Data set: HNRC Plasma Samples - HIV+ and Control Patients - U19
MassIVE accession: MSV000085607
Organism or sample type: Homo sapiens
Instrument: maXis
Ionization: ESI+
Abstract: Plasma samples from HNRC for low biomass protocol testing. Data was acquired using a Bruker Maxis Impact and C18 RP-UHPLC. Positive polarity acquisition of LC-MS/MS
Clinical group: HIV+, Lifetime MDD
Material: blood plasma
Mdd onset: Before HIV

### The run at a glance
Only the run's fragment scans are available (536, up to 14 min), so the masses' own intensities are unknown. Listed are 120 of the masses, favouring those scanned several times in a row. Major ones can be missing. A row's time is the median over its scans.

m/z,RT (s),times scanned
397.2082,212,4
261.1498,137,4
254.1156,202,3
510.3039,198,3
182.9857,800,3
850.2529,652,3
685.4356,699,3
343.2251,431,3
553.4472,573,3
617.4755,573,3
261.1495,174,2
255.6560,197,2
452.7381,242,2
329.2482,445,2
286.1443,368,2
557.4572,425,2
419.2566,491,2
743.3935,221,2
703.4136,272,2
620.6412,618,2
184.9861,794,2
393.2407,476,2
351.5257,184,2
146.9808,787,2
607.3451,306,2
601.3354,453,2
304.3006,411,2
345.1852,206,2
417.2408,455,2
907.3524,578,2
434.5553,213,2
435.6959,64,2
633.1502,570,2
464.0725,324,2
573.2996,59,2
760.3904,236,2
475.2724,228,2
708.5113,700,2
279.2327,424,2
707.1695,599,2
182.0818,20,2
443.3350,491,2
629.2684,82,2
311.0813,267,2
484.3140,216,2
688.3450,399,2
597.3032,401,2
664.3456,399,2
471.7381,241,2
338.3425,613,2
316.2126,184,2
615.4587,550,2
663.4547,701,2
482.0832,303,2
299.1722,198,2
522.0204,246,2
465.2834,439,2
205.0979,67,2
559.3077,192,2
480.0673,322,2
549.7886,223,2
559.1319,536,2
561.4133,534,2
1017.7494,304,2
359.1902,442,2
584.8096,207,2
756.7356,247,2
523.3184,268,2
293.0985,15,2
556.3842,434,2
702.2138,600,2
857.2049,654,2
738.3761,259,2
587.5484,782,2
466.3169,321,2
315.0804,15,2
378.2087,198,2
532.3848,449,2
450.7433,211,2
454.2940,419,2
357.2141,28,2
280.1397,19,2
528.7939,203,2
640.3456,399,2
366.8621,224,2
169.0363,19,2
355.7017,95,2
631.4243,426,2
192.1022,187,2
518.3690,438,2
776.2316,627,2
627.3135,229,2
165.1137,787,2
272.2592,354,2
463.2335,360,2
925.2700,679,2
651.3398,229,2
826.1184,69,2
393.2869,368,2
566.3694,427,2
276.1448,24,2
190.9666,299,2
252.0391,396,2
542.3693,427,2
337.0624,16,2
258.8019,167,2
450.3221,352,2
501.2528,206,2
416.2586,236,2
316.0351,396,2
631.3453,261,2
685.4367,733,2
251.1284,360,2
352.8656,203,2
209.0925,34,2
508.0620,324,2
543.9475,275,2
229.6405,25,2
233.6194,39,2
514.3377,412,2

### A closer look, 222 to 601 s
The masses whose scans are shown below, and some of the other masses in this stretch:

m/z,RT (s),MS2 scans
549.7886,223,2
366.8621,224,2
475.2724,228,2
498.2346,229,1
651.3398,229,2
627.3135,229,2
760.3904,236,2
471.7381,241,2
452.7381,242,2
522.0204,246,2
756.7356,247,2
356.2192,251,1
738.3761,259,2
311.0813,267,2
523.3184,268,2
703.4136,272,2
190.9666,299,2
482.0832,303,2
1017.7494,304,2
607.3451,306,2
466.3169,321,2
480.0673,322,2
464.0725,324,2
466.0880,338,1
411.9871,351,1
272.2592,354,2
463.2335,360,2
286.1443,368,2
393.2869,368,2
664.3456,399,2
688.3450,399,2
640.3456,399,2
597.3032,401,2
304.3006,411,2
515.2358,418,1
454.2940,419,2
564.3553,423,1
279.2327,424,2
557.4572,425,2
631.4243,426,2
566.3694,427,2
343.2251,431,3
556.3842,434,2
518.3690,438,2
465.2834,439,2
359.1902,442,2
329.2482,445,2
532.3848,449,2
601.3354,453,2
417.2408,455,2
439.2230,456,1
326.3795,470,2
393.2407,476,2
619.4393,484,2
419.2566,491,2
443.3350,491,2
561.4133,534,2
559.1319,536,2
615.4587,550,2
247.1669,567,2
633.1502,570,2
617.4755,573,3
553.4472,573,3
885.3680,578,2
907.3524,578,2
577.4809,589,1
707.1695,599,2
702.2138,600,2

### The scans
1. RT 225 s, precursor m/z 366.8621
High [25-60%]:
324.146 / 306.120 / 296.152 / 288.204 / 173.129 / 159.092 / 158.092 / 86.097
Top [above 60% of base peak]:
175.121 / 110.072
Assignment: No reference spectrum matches. No confident formula. Fragments with one fitting formula: 159.092 C10H11N2+, 86.097 C5H12N+. Possible markers: 159.092 (tryptophan immonium), 86.097 (leucine or isoleucine immonium).

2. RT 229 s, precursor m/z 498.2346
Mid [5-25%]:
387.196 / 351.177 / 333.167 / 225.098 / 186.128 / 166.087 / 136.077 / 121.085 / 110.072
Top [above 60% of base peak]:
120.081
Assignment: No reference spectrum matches. No confident formula. Fragments with one fitting formula: 136.077 C8H10NO+, 120.081 C8H10N+. Possible markers: 136.077 (tyrosine immonium), 120.081 (phenylalanine immonium).

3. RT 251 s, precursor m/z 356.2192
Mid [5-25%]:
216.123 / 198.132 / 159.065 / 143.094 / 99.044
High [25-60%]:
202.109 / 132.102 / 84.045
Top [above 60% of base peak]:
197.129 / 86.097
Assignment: Best ion formula, uncertain: C17H30N3O5+. Estimated probability 0.63.
Assigned peaks:
216.123 C10H18NO4+
202.109 C9H16NO4+
197.129 C10H17N2O2+
159.065 C7H11O4+
132.102 C6H14NO2+
99.044 C5H7O2+
86.097 C5H12N+
84.045 C4H6NO+

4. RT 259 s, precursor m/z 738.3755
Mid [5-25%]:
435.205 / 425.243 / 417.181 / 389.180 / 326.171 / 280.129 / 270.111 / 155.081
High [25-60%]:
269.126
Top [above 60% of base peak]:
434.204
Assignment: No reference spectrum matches. No confident formula.

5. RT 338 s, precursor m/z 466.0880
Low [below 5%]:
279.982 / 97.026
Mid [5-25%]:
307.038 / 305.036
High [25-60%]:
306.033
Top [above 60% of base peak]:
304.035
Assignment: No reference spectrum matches. Ranked ion formulas (unconfirmed): C18H22NNaO10P+, score 0.08. Losses from the precursor: C6H10O5 to 304.035.

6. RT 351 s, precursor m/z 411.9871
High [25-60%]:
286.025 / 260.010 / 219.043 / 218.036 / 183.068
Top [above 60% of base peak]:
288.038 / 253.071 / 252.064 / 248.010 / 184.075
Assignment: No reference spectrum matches. No confident formula.

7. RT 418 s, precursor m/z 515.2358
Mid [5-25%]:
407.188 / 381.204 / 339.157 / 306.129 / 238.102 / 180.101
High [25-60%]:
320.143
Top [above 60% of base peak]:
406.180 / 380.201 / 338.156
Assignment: Likely formula C31H31FN2O4 ([M+H]+, ion C31H32FN2O4+). Estimated probability 0.82.
Assigned peaks:
238.102 C16H13FN+
Chance of each structure for C31H31FN2O4 [M+H]+:
CC(C)c1c(C(=O)Nc2ccc(O)cc2)c(-c2ccccc2)c(-c2ccc(F)cc2)n1CCCCC(=O)O (in silico): 16%
none of these: 84%

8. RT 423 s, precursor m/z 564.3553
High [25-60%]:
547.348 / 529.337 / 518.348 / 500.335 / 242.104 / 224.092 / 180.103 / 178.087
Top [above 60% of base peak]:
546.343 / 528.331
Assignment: Best ion formula, uncertain: C29H51NNaO8+. Another ion of the same compound would help confirm this. Estimated probability 0.55.
Assigned peaks:
546.343 C29H49NNaO7+ (H2O lost)
518.348 C28H49NNaO6+ (CH2O2 lost)
500.335 C28H47NNaO5+ (CH2O2 + H2O lost)
242.104 C11H16NO5+
224.092 C11H14NO4+
180.103 C10H14NO2+
178.087 C10H12NO2+

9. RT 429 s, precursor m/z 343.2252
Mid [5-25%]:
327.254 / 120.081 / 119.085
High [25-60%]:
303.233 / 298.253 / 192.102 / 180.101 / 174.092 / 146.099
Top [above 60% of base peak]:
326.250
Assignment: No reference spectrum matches. No confident formula. Fragments with one fitting formula: 120.081 C8H10N+. Possible markers: 120.081 (phenylalanine immonium).

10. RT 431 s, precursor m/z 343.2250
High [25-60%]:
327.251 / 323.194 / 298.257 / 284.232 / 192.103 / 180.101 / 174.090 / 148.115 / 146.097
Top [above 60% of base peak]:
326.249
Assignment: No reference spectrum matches. No confident formula.

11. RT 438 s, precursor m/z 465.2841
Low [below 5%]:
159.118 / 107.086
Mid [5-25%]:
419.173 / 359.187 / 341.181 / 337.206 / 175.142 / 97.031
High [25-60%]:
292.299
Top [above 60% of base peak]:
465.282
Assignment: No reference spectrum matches. No confident formula. Fragments with one fitting formula: 159.118 C12H15+, 107.086 C8H11+.

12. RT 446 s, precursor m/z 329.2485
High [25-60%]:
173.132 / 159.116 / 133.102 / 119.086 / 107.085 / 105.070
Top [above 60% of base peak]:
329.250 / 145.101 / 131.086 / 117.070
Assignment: Likely the lipid FA 22:5;O (C22H34O3, [M+H-H2O]+). Estimated probability 0.81.
Assigned peaks:
329.250 C22H33O2+ precursor
173.132 C13H17+
159.116 C12H15+
145.101 C11H13+
133.102 C10H13+
131.086 C10H11+
119.086 C9H11+
117.070 C9H9+
107.085 C8H11+
105.070 C8H9+

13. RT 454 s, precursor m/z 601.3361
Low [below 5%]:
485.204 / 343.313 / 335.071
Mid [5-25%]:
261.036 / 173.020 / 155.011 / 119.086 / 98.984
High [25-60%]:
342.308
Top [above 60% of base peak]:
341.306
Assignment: Likely the lipid LPI 18:0 (C27H53O12P, [M+H]+). Estimated probability 0.76.
Assigned peaks:
341.306 C21H41O3+
155.011 C3H8O5P+
119.086 C9H11+
98.984 H4O4P+

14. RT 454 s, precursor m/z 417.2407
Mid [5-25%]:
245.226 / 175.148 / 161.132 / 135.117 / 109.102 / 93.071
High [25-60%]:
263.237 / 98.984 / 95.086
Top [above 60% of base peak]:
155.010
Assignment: Best ion formula, uncertain: C21H38O6P+. Estimated probability 0.64.
Assigned peaks:
263.237 C18H31O+
245.226 C18H29+
175.148 C13H19+
161.132 C12H17+
155.010 C3H8O5P+
135.117 C10H15+
109.102 C8H13+
98.984 H4O4P+
95.086 C7H11+
93.071 C7H9+
Chance of each structure for C21H37O6P [M+H]+:
CPA(18:2(9Z,12Z)/0:0), CCCCCC=CCC=CCCCCCCCC(=O)OCC1COP(=O)(O)O1: 43%
none of these: 57%

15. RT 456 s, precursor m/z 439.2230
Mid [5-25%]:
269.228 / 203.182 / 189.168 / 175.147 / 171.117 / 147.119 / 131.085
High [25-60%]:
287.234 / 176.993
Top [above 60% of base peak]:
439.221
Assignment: Tentatively CPA(18:2(9Z,12Z)/0:0), CCCCCC=CCC=CCCCCCCCC(=O)OCC1COP(=O)(O)O1 or a related isomer (C21H37O6P, [M+Na]+). Estimated probability 0.53.
Assigned peaks:
439.221 C21H37NaO6P+ precursor
287.234 C18H32NaO+
269.228 C20H29+
176.993 C3H7NaO5P+
171.117 C13H15+
131.085 C10H11+

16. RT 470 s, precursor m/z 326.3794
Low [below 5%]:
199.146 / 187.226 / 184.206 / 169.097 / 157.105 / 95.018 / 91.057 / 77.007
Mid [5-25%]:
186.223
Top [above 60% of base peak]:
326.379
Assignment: [M]+ of C22H48N; probably Didecyl-dimethylammonium, CCCCCCCCCC[N+](C)(C)CCCCCCCCCC or a near isomer. Estimated probability 0.82. Likely class: Organonitrogen compounds.
Assigned peaks:
326.379 C22H48N+ precursor
186.223 C12H28N+
184.206 C12H26N+
Chance of each structure for C22H48N [M]+:
Didecyl-dimethylammonium, CCCCCCCCCC[N+](C)(C)CCCCCCCCCC: 45%
none of these: 55%

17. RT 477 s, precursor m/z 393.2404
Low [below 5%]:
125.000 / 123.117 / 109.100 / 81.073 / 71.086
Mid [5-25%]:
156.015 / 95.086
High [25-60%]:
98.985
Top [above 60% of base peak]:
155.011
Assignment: Ion formula C19H38O6P+; adduct and structure open. Estimated probability 0.99. Likely class: Glycerophospholipids.
Assigned peaks:
155.011 C3H8O5P+
98.985 H4O4P+
95.086 C7H11+

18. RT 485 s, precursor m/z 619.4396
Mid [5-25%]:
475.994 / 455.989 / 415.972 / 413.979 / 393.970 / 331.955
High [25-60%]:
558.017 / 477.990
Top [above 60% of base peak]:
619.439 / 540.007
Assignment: Best ion formula, uncertain: C31H64NaO10+. Another ion of the same compound would help confirm this. Much of the strong signal is not assigned to this ion.

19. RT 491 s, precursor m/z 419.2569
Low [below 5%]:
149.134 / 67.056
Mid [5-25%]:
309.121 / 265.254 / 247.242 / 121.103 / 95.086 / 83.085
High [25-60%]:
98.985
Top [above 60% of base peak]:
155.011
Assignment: Ion formula C21H40O6P+; adduct and structure open. Estimated probability 0.95. Likely class: Glycerophospholipids.
Assigned peaks:
265.254 C18H33O+
247.242 C18H31+
155.011 C3H8O5P+
149.134 C11H17+
98.985 H4O4P+
95.086 C7H11+
83.085 C6H11+

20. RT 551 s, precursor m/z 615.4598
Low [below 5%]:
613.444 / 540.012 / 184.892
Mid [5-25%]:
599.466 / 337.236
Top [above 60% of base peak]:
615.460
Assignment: Best ion formula, uncertain: C36H64NaO6+.

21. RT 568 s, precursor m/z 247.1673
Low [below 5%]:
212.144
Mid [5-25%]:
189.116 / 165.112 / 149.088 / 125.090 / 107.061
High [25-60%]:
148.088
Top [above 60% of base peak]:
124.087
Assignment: Best ion formula, uncertain: C12H19N6+. Estimated probability 0.74.
Assigned peaks:
148.088 C8H10N3+ (C4H9N3 lost)
124.087 C6H10N3+
107.061 C6H7N2+

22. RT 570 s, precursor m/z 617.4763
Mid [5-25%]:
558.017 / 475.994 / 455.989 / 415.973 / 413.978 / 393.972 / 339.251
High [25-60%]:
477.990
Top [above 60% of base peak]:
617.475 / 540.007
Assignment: Best ion formula, uncertain: C36H66NaO6+. A better scan would help confirm this. Much of the strong signal is not assigned to this ion.

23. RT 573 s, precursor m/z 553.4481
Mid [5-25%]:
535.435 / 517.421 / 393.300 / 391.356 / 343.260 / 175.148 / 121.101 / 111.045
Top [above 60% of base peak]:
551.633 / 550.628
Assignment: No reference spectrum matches. No confident formula. Fragments with one fitting formula: 121.101 C9H13+, 111.045 C6H7O2+.

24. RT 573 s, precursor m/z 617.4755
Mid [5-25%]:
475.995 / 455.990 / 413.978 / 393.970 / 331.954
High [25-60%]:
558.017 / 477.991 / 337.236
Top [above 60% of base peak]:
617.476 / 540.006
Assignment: Best ion formula, uncertain: C36H66NaO6+. A better scan would help confirm this. Much of the strong signal is not assigned to this ion.

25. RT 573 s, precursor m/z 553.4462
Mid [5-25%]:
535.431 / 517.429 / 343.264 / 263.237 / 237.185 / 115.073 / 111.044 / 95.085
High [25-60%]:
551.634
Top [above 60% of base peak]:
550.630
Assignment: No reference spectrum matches. No confident formula. Fragments with one fitting formula: 95.085 C7H11+.

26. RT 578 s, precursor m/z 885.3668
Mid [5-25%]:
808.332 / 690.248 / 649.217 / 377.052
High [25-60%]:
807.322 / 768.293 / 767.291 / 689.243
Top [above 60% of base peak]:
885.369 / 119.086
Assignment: [M+H]+ of C53H58O8P2; best candidate, uncertain: CC(C)(c1ccccc1)c1ccc(OP2(=O)OCC3(CO2)COP(=O)(Oc2ccc(C(C)(C)c4ccccc4)cc2C(C)(C)c2ccccc2)OC3)c(C(C)(C)c2ccccc2)c1. Estimated probability 0.54.
Assigned peaks:
885.369 C53H59O8P2+ precursor
808.332 C47H54O8P2+•
807.322 C47H53O8P2+ (C6H6 lost)
768.293 C51H46O3P2+•
119.086 C9H11+
Chance of each structure for C53H58O8P2 [M+H]+:
CC(C)(c1ccccc1)c1ccc(OP2(=O)OCC3(CO2)COP(=O)(Oc2ccc(C(C)(C)c4ccccc4)cc2C(C)(C)c2ccccc2)OC3)c(C(C)(C)c2ccccc2)c1: 54%
none of these: 46%

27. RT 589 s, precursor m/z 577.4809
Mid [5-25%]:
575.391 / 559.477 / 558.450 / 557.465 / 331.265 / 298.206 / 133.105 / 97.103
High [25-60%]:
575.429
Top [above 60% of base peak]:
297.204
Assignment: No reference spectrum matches. No confident formula.

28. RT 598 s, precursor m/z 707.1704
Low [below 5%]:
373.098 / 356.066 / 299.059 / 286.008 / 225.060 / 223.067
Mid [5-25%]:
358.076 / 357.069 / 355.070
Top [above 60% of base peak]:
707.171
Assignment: Reads as siloxane background ion. A better scan would help confirm this. Estimated probability 0.93.

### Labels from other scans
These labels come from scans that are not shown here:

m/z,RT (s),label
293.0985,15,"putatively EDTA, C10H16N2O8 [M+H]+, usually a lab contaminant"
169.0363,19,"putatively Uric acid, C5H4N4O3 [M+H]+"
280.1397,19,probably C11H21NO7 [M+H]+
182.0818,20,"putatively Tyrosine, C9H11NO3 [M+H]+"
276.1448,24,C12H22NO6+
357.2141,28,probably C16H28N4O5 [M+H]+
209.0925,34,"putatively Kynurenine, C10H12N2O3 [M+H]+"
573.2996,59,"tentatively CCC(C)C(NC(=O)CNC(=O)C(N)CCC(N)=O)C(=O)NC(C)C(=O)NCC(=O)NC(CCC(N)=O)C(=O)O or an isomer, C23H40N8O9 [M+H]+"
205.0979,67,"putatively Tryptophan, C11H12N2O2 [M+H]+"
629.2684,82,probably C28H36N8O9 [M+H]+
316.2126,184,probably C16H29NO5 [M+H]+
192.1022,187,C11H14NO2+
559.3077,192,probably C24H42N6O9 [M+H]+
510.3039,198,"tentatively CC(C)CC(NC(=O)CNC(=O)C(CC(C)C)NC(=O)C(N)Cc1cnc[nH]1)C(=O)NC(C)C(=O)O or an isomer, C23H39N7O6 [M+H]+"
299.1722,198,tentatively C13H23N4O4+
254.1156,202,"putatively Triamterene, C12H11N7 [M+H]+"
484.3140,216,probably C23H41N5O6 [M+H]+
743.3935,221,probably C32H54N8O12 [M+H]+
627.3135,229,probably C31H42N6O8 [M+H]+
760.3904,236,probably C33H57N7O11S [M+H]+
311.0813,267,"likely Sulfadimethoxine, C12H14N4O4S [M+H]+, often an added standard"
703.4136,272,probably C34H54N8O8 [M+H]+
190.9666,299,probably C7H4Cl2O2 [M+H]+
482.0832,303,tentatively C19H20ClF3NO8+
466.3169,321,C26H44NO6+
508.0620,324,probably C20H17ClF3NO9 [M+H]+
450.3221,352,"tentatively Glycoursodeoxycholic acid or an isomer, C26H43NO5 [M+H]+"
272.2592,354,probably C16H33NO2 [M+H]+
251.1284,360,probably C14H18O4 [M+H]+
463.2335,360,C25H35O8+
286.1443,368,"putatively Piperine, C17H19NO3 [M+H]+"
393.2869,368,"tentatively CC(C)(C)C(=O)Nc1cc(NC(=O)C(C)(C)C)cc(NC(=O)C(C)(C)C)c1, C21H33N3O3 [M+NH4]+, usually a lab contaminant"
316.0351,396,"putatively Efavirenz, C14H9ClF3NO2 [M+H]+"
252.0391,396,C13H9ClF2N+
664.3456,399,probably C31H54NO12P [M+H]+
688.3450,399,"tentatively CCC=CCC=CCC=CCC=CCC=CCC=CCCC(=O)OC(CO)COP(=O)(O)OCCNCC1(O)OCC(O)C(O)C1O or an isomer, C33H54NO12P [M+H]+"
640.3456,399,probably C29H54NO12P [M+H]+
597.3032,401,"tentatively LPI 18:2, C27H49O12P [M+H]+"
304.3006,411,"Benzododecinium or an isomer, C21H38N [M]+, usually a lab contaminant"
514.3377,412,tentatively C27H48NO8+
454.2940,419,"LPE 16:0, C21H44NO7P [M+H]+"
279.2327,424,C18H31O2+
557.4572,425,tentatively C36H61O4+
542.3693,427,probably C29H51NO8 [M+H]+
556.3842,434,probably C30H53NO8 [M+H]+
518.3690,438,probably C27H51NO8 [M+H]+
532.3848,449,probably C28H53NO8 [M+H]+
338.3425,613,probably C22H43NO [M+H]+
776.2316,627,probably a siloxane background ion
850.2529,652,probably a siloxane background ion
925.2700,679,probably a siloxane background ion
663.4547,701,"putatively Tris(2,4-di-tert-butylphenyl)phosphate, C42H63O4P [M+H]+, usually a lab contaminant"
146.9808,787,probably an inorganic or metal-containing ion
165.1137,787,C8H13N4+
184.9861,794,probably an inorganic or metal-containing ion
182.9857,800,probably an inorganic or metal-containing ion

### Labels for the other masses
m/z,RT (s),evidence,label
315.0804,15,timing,"probably [M+Na]+ of the molecule that gives 293.0985 (putatively EDTA), usually a lab contaminant"
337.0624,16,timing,"probably [M+2Na-H]+ of the molecule that gives 293.0985 (putatively EDTA), usually a lab contaminant"
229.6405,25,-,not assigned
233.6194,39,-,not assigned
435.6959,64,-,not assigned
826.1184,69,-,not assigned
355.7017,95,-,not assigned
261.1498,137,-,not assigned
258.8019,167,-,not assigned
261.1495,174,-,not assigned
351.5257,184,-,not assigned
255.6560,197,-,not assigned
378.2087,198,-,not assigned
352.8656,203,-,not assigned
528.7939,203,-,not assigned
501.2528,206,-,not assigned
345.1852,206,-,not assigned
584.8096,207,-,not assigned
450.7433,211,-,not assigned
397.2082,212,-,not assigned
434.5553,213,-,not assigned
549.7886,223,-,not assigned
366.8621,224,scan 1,not assigned
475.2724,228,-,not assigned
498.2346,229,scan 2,not assigned
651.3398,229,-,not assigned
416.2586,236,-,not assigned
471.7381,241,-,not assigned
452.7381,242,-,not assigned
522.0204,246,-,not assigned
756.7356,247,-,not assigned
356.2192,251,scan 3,tentatively C17H30N3O5+
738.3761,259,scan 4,not assigned
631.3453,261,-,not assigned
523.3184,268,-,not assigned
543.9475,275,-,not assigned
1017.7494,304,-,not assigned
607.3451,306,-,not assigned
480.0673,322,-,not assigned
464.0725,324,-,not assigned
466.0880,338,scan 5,not assigned
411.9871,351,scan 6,not assigned
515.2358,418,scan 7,probably C31H31FN2O4 [M+H]+
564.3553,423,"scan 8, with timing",probably [M+Na]+ of the molecule that gives 542.3693 (C29H51NO8)
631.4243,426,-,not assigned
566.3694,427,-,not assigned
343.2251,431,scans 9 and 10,not assigned
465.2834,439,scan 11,not assigned
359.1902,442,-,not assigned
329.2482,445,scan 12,"likely FA 22:5;O, C22H34O3 [M+H-H2O]+"
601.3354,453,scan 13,"likely LPI 18:0, C27H53O12P [M+H]+"
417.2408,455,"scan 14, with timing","probably [M+H]+ of the molecule that gives 439.2230 (tentatively CPA(18:2(9Z,12Z)/0:0) or an isomer)"
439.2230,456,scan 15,"tentatively CPA(18:2(9Z,12Z)/0:0) or an isomer, C21H37O6P [M+Na]+"
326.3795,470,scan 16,"likely Didecyl-dimethylammonium or an isomer, C22H48N [M]+, usually a lab contaminant"
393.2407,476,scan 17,C19H38O6P+
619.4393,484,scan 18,tentatively C31H64NaO10+ (the spectrum may be mixed)
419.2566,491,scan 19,C21H40O6P+
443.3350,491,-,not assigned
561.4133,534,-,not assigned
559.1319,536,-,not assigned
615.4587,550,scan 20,tentatively C36H64NaO6+
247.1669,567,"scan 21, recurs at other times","tentatively C12H19N6+ (perhaps background, or a peak's tail)"
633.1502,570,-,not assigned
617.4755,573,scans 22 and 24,tentatively C36H66NaO6+ (the spectrum may be mixed)
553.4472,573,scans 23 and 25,not assigned
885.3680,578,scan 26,"tentatively CC(C)(c1ccccc1)c1ccc(OP2(=O)OCC3(CO2)COP(=O)(Oc2ccc(C(C)(C)c4ccccc4)cc2C(C)(C)c2ccccc2)OC3)c(C(C)(C)c2ccccc2)c1, C53H58O8P2 [M+H]+, usually a lab contaminant"
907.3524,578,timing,"probably [M+Na]+ of the molecule that gives 885.3680 (C53H58O8P2), usually a lab contaminant"
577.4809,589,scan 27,not assigned
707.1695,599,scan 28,probably a siloxane background ion
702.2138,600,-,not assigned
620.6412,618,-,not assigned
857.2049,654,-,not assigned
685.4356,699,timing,"probably [M+Na]+ of the molecule that gives 663.4547 (putatively Tris(2,4-di-tert-butylphenyl)phosphate), usually a lab contaminant"
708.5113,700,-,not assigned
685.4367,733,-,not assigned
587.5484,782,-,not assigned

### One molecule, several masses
- At 15 s, 3 masses probably come from one molecule, putatively EDTA (C10H16N2O8), usually a lab contaminant: 293.0985 [M+H]+, 315.0804 [M+Na]+ and 337.0624 [M+2Na-H]+.
- At 427 s, 2 masses probably come from one molecule, C29H51NO8: 542.3693 [M+H]+ and 564.3553 [M+Na]+.
- At 456 s, 2 masses probably come from one molecule, tentatively CPA(18:2(9Z,12Z)/0:0) or an isomer (C21H37O6P): 439.2230 [M+Na]+ and 417.2408 [M+H]+.
- At 578 s, 2 masses probably come from one molecule, tentatively CC(C)(c1ccccc1)c1ccc(OP2(=O)OCC3(CO2)COP(=O)(Oc2ccc(C(C)(C)c4ccccc4)cc2C(C)(C)c2ccccc2)OC3)c(C(C)(C)c2ccccc2)c1 (C53H58O8P2), usually a lab contaminant: 885.3680 [M+H]+ and 907.3524 [M+Na]+.
- At 701 s, 2 masses probably come from one molecule, putatively Tris(2,4-di-tert-butylphenyl)phosphate (C42H63O4P), usually a lab contaminant: 663.4547 [M+H]+ and 685.4356 [M+Na]+.